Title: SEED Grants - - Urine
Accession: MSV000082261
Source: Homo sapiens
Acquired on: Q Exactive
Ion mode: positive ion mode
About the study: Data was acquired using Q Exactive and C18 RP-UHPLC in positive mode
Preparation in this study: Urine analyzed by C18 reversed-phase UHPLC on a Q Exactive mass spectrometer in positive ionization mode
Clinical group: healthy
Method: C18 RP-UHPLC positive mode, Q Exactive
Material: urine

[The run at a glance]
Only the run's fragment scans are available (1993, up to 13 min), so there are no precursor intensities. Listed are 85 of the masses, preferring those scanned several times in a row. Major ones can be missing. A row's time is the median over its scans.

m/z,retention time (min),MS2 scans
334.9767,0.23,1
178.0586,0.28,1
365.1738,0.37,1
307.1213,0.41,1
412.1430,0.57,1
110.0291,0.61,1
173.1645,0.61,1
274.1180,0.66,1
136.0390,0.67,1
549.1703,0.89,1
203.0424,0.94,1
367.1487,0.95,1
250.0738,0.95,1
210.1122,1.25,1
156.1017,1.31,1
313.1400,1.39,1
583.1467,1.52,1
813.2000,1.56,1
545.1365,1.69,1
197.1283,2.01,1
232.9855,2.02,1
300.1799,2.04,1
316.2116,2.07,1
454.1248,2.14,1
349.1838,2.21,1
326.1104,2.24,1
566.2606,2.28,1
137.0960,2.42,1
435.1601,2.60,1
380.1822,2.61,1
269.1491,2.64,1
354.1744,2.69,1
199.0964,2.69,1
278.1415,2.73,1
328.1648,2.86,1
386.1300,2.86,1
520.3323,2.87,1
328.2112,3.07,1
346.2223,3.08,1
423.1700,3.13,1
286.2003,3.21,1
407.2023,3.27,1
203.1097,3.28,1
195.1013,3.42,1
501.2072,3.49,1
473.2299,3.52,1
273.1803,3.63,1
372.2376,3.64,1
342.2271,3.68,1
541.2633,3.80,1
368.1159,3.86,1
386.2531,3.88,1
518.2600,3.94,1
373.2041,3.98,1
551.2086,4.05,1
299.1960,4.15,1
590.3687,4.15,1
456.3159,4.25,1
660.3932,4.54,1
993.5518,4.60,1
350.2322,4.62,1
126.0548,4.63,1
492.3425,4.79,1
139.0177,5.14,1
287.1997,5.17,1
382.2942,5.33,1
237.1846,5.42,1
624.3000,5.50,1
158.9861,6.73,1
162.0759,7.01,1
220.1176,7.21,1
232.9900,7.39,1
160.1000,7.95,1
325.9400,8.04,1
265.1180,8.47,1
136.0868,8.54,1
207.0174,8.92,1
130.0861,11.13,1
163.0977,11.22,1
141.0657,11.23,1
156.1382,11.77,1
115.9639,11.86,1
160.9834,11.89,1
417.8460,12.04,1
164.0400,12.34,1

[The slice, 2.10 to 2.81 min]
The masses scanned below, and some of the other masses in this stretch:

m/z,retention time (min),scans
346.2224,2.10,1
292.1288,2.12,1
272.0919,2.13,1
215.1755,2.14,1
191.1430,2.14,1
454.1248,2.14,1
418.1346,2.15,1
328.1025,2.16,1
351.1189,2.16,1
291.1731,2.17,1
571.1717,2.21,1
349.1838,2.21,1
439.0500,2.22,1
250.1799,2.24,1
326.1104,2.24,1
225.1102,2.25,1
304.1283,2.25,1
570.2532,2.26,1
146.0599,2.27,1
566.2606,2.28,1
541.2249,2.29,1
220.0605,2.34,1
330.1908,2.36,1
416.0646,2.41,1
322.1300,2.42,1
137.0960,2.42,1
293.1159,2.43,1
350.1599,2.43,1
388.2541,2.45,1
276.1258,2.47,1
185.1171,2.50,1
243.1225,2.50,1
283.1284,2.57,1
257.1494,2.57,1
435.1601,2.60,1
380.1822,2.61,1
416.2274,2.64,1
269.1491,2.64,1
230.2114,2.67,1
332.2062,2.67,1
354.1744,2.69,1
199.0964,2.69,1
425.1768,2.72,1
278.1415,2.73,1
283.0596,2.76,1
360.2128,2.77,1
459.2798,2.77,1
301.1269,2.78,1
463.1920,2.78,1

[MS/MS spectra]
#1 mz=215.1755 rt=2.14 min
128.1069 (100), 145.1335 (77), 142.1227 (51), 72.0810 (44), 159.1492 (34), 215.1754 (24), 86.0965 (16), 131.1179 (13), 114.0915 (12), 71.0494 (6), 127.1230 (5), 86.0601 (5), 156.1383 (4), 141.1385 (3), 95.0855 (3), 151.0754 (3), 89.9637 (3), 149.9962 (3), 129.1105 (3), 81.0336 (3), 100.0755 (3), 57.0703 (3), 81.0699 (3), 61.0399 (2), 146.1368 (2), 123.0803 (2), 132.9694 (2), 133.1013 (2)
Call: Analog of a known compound (CCC(=O)NCCCCCNC(C)=O); mass difference +14.0157, +CH2. Formula C11H22N2O2, [M+H]+. Suggests one more CH2 (methylated form or homolog). Treat the relationship as a lead only.
Assigned peaks:
- 71.0494: C4H7O+
- 72.0810: C4H10N+
- 86.0601: C4H8NO+
- 86.0965: C5H12N+
- 100.0755: C5H10NO+
- 114.0915: C6H12NO+
- 127.1230: C7H15N2+ (loss of C4H8O2)
- 128.1069: C7H14NO+ (loss of C4H9NO)
- 131.1179: C6H15N2O+ (loss of C5H8O)
- 141.1385: C8H17N2+ (loss of C3H6O2)
- 142.1227: C8H16NO+ (loss of C3H7NO)
- 145.1335: C7H17N2O+ (loss of C4H6O)
- 156.1383: C9H18NO+ (loss of C2H5NO)
- 159.1492: C8H19N2O+ (loss of C3H4O)
- 215.1754: precursor

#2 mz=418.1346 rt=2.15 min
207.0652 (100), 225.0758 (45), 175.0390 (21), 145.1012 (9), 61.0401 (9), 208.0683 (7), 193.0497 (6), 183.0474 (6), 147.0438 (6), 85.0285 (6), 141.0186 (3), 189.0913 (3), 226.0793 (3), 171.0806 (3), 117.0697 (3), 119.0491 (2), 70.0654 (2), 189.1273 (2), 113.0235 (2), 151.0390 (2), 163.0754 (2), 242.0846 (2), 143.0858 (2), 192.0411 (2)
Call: [M+NH4]+ of C17H20O11; a weak lead is Sinapic acid glucuronide, COc1cc(C=CC(=O)O)cc(OC)c1OC1OC(C(=O)O)C(O)C(O)C1O or something close to it. Class: Organooxygen compounds.
Candidates for C17H20O11 [M+NH4]+, with the chance of each:
- Sinapic acid glucuronide, COc1cc(C=CC(=O)O)cc(OC)c1OC1OC(C(=O)O)C(O)C(O)C1O, p=0.11
- other, p=0.89
Assigned peaks:
- 85.0285: C4H5O2+
- 145.1012: C11H13+
- 147.0438: C9H7O2+
- 175.0390: C10H7O3+
- 193.0497: C10H9O4+
- 207.0652: C11H11O4+
- 225.0758: C11H13O5+

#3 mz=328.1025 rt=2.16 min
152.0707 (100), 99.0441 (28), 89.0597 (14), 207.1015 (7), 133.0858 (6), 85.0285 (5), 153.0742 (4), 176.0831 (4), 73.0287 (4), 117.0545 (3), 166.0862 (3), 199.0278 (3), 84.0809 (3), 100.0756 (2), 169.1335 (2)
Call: [M+H]+ of C14H17NO8; probably Acetaminophen glucuronide, CC(=O)Nc1ccc(OC2OC(C(=O)O)C(O)C(O)C2O)cc1 or a near isomer. Class: Organooxygen compounds.
Assigned peaks:
- 85.0285: C4H5O2+
- 89.0597: C4H9O2+
- 99.0441: C5H7O2+
- 133.0858: C6H13O3+
- 152.0707: C8H10NO2+
- 207.1015: C12H15O3+

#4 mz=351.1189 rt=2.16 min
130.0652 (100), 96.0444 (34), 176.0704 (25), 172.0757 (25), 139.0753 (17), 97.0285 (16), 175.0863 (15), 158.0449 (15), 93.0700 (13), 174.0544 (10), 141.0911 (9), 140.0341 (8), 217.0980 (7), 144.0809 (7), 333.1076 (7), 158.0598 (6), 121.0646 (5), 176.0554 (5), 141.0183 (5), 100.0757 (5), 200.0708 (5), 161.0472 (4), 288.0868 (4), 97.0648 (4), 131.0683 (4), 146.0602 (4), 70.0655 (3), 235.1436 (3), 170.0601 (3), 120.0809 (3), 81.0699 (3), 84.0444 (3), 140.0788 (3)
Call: Ion C16H19N2O7+, likely [M+H]+ of C16H18N2O7; structure open.
Assigned peaks:
- 93.0700: C7H9+
- 96.0444: C5H6NO+
- 97.0285: C5H5O2+
- 97.0648: C6H9O+
- 100.0757: C5H10NO+
- 121.0646: C8H9O+
- 130.0652: C9H8N+
- 139.0753: C8H11O2+
- 140.0341: C6H6NO3+
- 141.0183: C6H5O4+
- 141.0911: C8H13O2+
- 144.0809: C10H10N+
- 158.0449: C6H8NO4+
- 158.0598: C10H8NO+
- 172.0757: C11H10NO+
- 174.0544: C10H8NO2+
- 175.0863: C10H11N2O+
- 176.0554: C6H10NO5+
- 176.0704: C10H10NO2+
- 200.0708: C12H10NO2+
- 288.0868: C15H14NO5+ (loss of CH5NO2)
- 333.1076: C16H17N2O6+ (loss of H2O)

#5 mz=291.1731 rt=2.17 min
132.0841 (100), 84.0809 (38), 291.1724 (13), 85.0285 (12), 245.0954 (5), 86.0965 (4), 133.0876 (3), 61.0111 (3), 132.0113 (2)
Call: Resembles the [M+H]+ spectrum of Met-Leu (CSCCC(N)C(=O)NC(CC(C)C)C(=O)O, m/z 263.1424); the precursor differs by +C2H4. Ion C13H27N2O3S+, neutral C13H26N2O3S. The link is tentative.
Assigned peaks:
- 61.0111: C2H5S+
- 84.0809: C5H10N+
- 86.0965: C5H12N+
- 132.0841: C6H14NS+
- 291.1724: precursor

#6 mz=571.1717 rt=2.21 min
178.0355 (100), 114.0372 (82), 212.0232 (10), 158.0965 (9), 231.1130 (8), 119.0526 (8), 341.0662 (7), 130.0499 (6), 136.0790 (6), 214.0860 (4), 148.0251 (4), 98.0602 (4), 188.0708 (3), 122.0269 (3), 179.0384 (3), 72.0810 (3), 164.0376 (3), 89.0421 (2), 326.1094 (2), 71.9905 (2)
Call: By mass alone: 158.0965 C11H12N+, 130.0499 C5H8NO3+. Candidate ion formulas, none certain: C26H32N2NaO9S+, score 0.17.

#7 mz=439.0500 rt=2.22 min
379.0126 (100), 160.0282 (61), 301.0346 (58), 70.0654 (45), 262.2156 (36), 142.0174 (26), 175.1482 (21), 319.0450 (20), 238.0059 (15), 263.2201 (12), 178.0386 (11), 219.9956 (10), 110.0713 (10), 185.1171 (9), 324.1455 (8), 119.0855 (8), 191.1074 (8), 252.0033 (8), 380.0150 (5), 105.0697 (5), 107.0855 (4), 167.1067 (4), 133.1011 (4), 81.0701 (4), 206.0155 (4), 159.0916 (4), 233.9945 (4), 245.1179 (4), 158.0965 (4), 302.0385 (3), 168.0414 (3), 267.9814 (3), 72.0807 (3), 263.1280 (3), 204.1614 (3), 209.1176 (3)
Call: By mass alone: 119.0855 C9H11+, 110.0713 C5H8N3+, 105.0697 C8H9+, 70.0654 C4H8N+. Possible markers: 70.0654 (proline immonium).

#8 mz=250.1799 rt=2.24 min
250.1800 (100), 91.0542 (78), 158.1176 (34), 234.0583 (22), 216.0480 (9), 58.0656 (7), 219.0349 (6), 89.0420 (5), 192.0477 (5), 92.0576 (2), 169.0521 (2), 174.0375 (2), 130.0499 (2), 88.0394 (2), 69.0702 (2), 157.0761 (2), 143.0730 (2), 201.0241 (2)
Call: Ion C15H24NO2+, likely [M+H]+ of C15H23NO2; structure open. A better scan would help confirm this.
Assigned peaks:
- 58.0656: C3H8N+
- 91.0542: C7H7+
- 158.1176: C8H16NO2+ (loss of C7H8)
- 250.1800: precursor

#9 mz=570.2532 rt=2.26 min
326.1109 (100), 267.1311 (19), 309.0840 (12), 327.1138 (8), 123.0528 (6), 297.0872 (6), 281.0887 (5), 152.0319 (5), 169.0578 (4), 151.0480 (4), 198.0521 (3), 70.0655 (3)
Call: Unassigned.

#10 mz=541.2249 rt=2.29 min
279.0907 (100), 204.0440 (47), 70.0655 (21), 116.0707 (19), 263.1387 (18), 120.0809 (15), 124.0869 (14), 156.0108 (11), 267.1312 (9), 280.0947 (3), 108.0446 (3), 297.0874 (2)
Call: By mass alone: 124.0869 C6H10N3+, 120.0809 C8H10N+, 116.0707 C5H10NO2+, 70.0655 C4H8N+. Possible markers: 120.0809 (phenylalanine immonium), 70.0655 (proline immonium).

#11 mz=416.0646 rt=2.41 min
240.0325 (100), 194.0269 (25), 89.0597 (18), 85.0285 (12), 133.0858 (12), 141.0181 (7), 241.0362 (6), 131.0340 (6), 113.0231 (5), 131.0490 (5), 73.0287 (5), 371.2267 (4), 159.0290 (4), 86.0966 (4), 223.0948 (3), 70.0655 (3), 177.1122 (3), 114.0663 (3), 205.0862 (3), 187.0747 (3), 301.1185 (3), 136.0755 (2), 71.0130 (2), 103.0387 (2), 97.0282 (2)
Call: Ion C16H18NO10S+, likely [M+H]+ of C16H17NO10S; structure open.
Assigned peaks:
- 73.0287: C3H5O2+
- 85.0285: C4H5O2+
- 89.0597: C4H9O2+
- 113.0231: C5H5O3+
- 131.0340: C5H7O4+
- 131.0490: C9H7O+
- 133.0858: C6H13O3+
- 141.0181: C6H5O4+
- 194.0269: C9H8NO2S+
- 240.0325: C10H10NO4S+

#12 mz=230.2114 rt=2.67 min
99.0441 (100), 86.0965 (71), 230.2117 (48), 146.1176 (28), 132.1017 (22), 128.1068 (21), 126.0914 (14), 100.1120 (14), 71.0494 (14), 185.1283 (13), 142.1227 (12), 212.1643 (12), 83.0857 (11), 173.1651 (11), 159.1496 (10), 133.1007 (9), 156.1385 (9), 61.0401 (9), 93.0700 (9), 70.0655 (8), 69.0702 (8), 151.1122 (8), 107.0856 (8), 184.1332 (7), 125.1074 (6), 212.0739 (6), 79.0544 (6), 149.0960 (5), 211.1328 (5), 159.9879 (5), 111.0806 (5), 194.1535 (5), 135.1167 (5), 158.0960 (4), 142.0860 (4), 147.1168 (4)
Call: Ion C13H28NO2+, likely [M+H]+ of C13H27NO2; structure open.
Candidates for C13H27NO2 [M+H]+, with the chance of each:
- CCCCCC(C)NC(C(=O)O)C(C)CC, p=0.08
- other, p=0.92
Assigned peaks:
- 69.0702: C5H9+
- 70.0655: C4H8N+
- 71.0494: C4H7O+
- 79.0544: C6H7+
- 83.0857: C6H11+
- 86.0965: C5H12N+
- 93.0700: C7H9+
- 99.0441: C5H7O2+
- 100.1120: C6H14N+
- 107.0856: C8H11+
- 111.0806: C7H11O+
- 126.0914: C7H12NO+
- 128.1068: C7H14NO+
- 132.1017: C6H14NO2+ (loss of C7H14)
- 135.1167: C10H15+
- 142.1227: C8H16NO+ (loss of C5H12O)
- 146.1176: C7H16NO2+ (loss of C6H12)
- 156.1385: C9H18NO+ (loss of C4H10O)
- 230.2117: precursor

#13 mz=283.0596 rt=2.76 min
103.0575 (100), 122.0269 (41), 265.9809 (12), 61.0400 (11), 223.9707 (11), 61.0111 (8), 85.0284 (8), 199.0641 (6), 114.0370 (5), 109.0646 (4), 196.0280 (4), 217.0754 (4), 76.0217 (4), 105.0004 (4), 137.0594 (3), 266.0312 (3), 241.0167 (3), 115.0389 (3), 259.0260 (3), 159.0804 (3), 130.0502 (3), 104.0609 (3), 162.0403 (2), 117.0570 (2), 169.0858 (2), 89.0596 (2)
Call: Ion C9H19N2O2S3+, likely [M+H]+ of C9H18N2O2S3; structure open. Class: Carboxylic acids and derivatives.
Candidates for C9H18N2O2S3 [M+H]+, with the chance of each:
- CSCCCCNC(=S)SCC(N)C(=O)O, p=0.44
- other, p=0.56
Assigned peaks:
- 61.0111: C2H5S+
- 85.0284: C4H5O2+
- 103.0575: C5H11S+
- 109.0646: C7H9O+
- 114.0370: C5H8NS+
- 122.0269: C3H8NO2S+
- 196.0280: C6H14NS3+ (loss of C3H5NO2)

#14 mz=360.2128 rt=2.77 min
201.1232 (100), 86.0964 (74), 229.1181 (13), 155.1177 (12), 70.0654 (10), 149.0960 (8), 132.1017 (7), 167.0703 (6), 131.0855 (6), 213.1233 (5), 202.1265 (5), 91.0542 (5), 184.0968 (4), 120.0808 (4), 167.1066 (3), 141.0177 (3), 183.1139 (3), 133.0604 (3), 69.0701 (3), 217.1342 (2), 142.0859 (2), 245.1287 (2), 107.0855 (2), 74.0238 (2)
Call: [M+H]+ of C16H29N3O6; a weak lead is Asp-Ile-Ile, CCC(C)C(NC(=O)C(NC(=O)C(N)CC(=O)O)C(C)CC)C(=O)O or something close to it.
Assigned peaks:
- 70.0654: C4H8N+
- 86.0964: C5H12N+
- 91.0542: C7H7+
- 131.0855: C10H11+
- 132.1017: C6H14NO2+
- 149.0960: C10H13O+
- 155.1177: C8H15N2O+
- 167.0703: C9H11O3+
- 184.0968: C9H14NO3+
- 201.1232: C9H17N2O3+
- 213.1233: C10H17N2O3+
- 229.1181: C10H17N2O4+

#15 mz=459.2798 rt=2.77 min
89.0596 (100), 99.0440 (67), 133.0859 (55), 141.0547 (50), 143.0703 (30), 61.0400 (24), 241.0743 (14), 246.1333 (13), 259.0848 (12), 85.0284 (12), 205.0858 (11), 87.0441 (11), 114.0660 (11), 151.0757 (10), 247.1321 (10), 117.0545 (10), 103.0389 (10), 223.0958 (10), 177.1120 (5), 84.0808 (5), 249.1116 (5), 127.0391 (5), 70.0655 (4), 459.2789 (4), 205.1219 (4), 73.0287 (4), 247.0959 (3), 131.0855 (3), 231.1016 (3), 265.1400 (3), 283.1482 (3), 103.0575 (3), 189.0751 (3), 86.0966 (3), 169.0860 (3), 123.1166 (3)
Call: [M+H]+ of C20H42O11, probably decaethylene glycol, OCCOCCOCCOCCOCCOCCOCCOCCOCCOCCO. Class: Organooxygen compounds. A better scan would help confirm this.
Candidates for C20H42O11 [M+H]+, with the chance of each:
- decaethylene glycol, OCCOCCOCCOCCOCCOCCOCCOCCOCCOCCO, p=0.82
- other, p=0.18
Assigned peaks:
- 73.0287: C3H5O2+
- 85.0284: C4H5O2+
- 87.0441: C4H7O2+
- 89.0596: C4H9O2+
- 99.0440: C5H7O2+
- 103.0389: C4H7O3+
- 117.0545: C5H9O3+
- 127.0391: C6H7O3+
- 133.0859: C6H13O3+
- 141.0547: C7H9O3+
- 143.0703: C7H11O3+
- 151.0757: C9H11O2+
- 177.1120: C8H17O4+
- 205.0858: C12H13O3+
- 205.1219: C13H17O2+
- 223.0958: C12H15O4+
- 247.1321: C15H19O3+
- 249.1116: C14H17O4+
- 459.2789: precursor

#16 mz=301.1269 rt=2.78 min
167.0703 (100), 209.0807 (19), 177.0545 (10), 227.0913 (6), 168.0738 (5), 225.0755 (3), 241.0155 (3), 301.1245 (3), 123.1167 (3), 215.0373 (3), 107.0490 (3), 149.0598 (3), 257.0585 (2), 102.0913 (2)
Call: Best ion formula, uncertain: C14H21O7+.
Candidates for C14H20O7 [M+H]+, with the chance of each:
- COc1cc(CCC(=O)OCC(O)CO)cc(OC)c1O (in silico), p=0.11
- other, p=0.89
Assigned peaks:
- 167.0703: C9H11O3+
- 209.0807: C11H13O4+ (loss of C3H8O3)
- 227.0913: C11H15O5+ (loss of C3H6O2)
- 301.1245: precursor

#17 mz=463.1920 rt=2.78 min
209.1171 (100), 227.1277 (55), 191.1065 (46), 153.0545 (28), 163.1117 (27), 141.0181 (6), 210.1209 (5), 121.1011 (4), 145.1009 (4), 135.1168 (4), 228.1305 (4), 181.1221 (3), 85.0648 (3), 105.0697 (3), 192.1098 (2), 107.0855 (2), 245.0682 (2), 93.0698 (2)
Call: Candidate ion formulas, none certain: C19H31N2O11+, score 0.72. The first would be C19H30N2O11 as [M+H]+. Assuming C19H31N2O11+: assigned ions: 227.1277 C12H19O4+, 209.1171 C12H17O3+, 191.1065 C12H15O2+, 163.1117 C11H15O+, 153.0545 C8H9O3+, 145.1009 C11H13+, 141.0181 C6H5O4+, 121.1011 C9H13+.

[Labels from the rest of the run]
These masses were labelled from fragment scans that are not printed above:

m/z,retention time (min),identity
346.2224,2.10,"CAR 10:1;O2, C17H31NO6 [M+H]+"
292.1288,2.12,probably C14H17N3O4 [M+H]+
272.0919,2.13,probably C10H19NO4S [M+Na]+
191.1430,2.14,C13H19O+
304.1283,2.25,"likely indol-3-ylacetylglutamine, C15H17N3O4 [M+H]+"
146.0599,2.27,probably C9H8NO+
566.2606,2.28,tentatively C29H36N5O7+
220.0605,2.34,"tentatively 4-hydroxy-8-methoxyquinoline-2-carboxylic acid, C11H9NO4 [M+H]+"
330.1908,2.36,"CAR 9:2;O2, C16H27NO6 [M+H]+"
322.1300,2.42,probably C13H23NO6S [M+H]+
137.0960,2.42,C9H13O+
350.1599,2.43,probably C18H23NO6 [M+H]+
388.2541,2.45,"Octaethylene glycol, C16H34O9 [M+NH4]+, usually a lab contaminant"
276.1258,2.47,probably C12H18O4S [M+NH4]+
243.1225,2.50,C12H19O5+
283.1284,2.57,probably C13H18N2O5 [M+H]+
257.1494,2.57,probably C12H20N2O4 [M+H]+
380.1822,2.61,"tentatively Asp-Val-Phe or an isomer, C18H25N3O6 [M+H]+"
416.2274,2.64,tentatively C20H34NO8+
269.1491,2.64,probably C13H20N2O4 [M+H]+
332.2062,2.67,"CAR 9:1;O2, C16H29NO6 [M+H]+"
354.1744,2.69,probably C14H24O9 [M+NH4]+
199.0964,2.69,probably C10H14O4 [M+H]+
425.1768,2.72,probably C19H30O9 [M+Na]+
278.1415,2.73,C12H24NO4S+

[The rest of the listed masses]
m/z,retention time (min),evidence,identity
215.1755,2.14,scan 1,probably C11H22N2O2 [M+H]+
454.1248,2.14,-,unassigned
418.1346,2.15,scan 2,"tentatively Sinapic acid glucuronide or an isomer, C17H20O11 [M+NH4]+"
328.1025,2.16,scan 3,"likely Acetaminophen glucuronide or an isomer, C14H17NO8 [M+H]+"
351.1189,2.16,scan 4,probably C16H18N2O7 [M+H]+
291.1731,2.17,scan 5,probably C13H26N2O3S [M+H]+
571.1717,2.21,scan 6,unassigned
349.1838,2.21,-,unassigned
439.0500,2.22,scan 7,unassigned
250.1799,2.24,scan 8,probably C15H23NO2 [M+H]+
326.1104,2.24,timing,probably [M+Na]+ of the molecule that gives 304.1283 (likely indol-3-ylacetylglutamine)
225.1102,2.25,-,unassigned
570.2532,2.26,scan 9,unassigned
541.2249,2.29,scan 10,unassigned
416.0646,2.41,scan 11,probably C16H17NO10S [M+H]+
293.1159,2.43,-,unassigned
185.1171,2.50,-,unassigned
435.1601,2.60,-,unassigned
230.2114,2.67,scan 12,probably C13H27NO2 [M+H]+
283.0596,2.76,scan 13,probably C9H18N2O2S3 [M+H]+
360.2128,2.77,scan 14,"tentatively Asp-Ile-Ile or an isomer, C16H29N3O6 [M+H]+"
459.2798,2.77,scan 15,"likely decaethylene glycol, C20H42O11 [M+H]+, usually a lab contaminant"
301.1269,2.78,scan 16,tentatively C14H21O7+
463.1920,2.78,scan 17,unassigned

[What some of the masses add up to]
- At 2.25 min, 2 masses probably come from one molecule, likely indol-3-ylacetylglutamine (C15H17N3O4): 304.1283 [M+H]+ and 326.1104 [M+Na]+.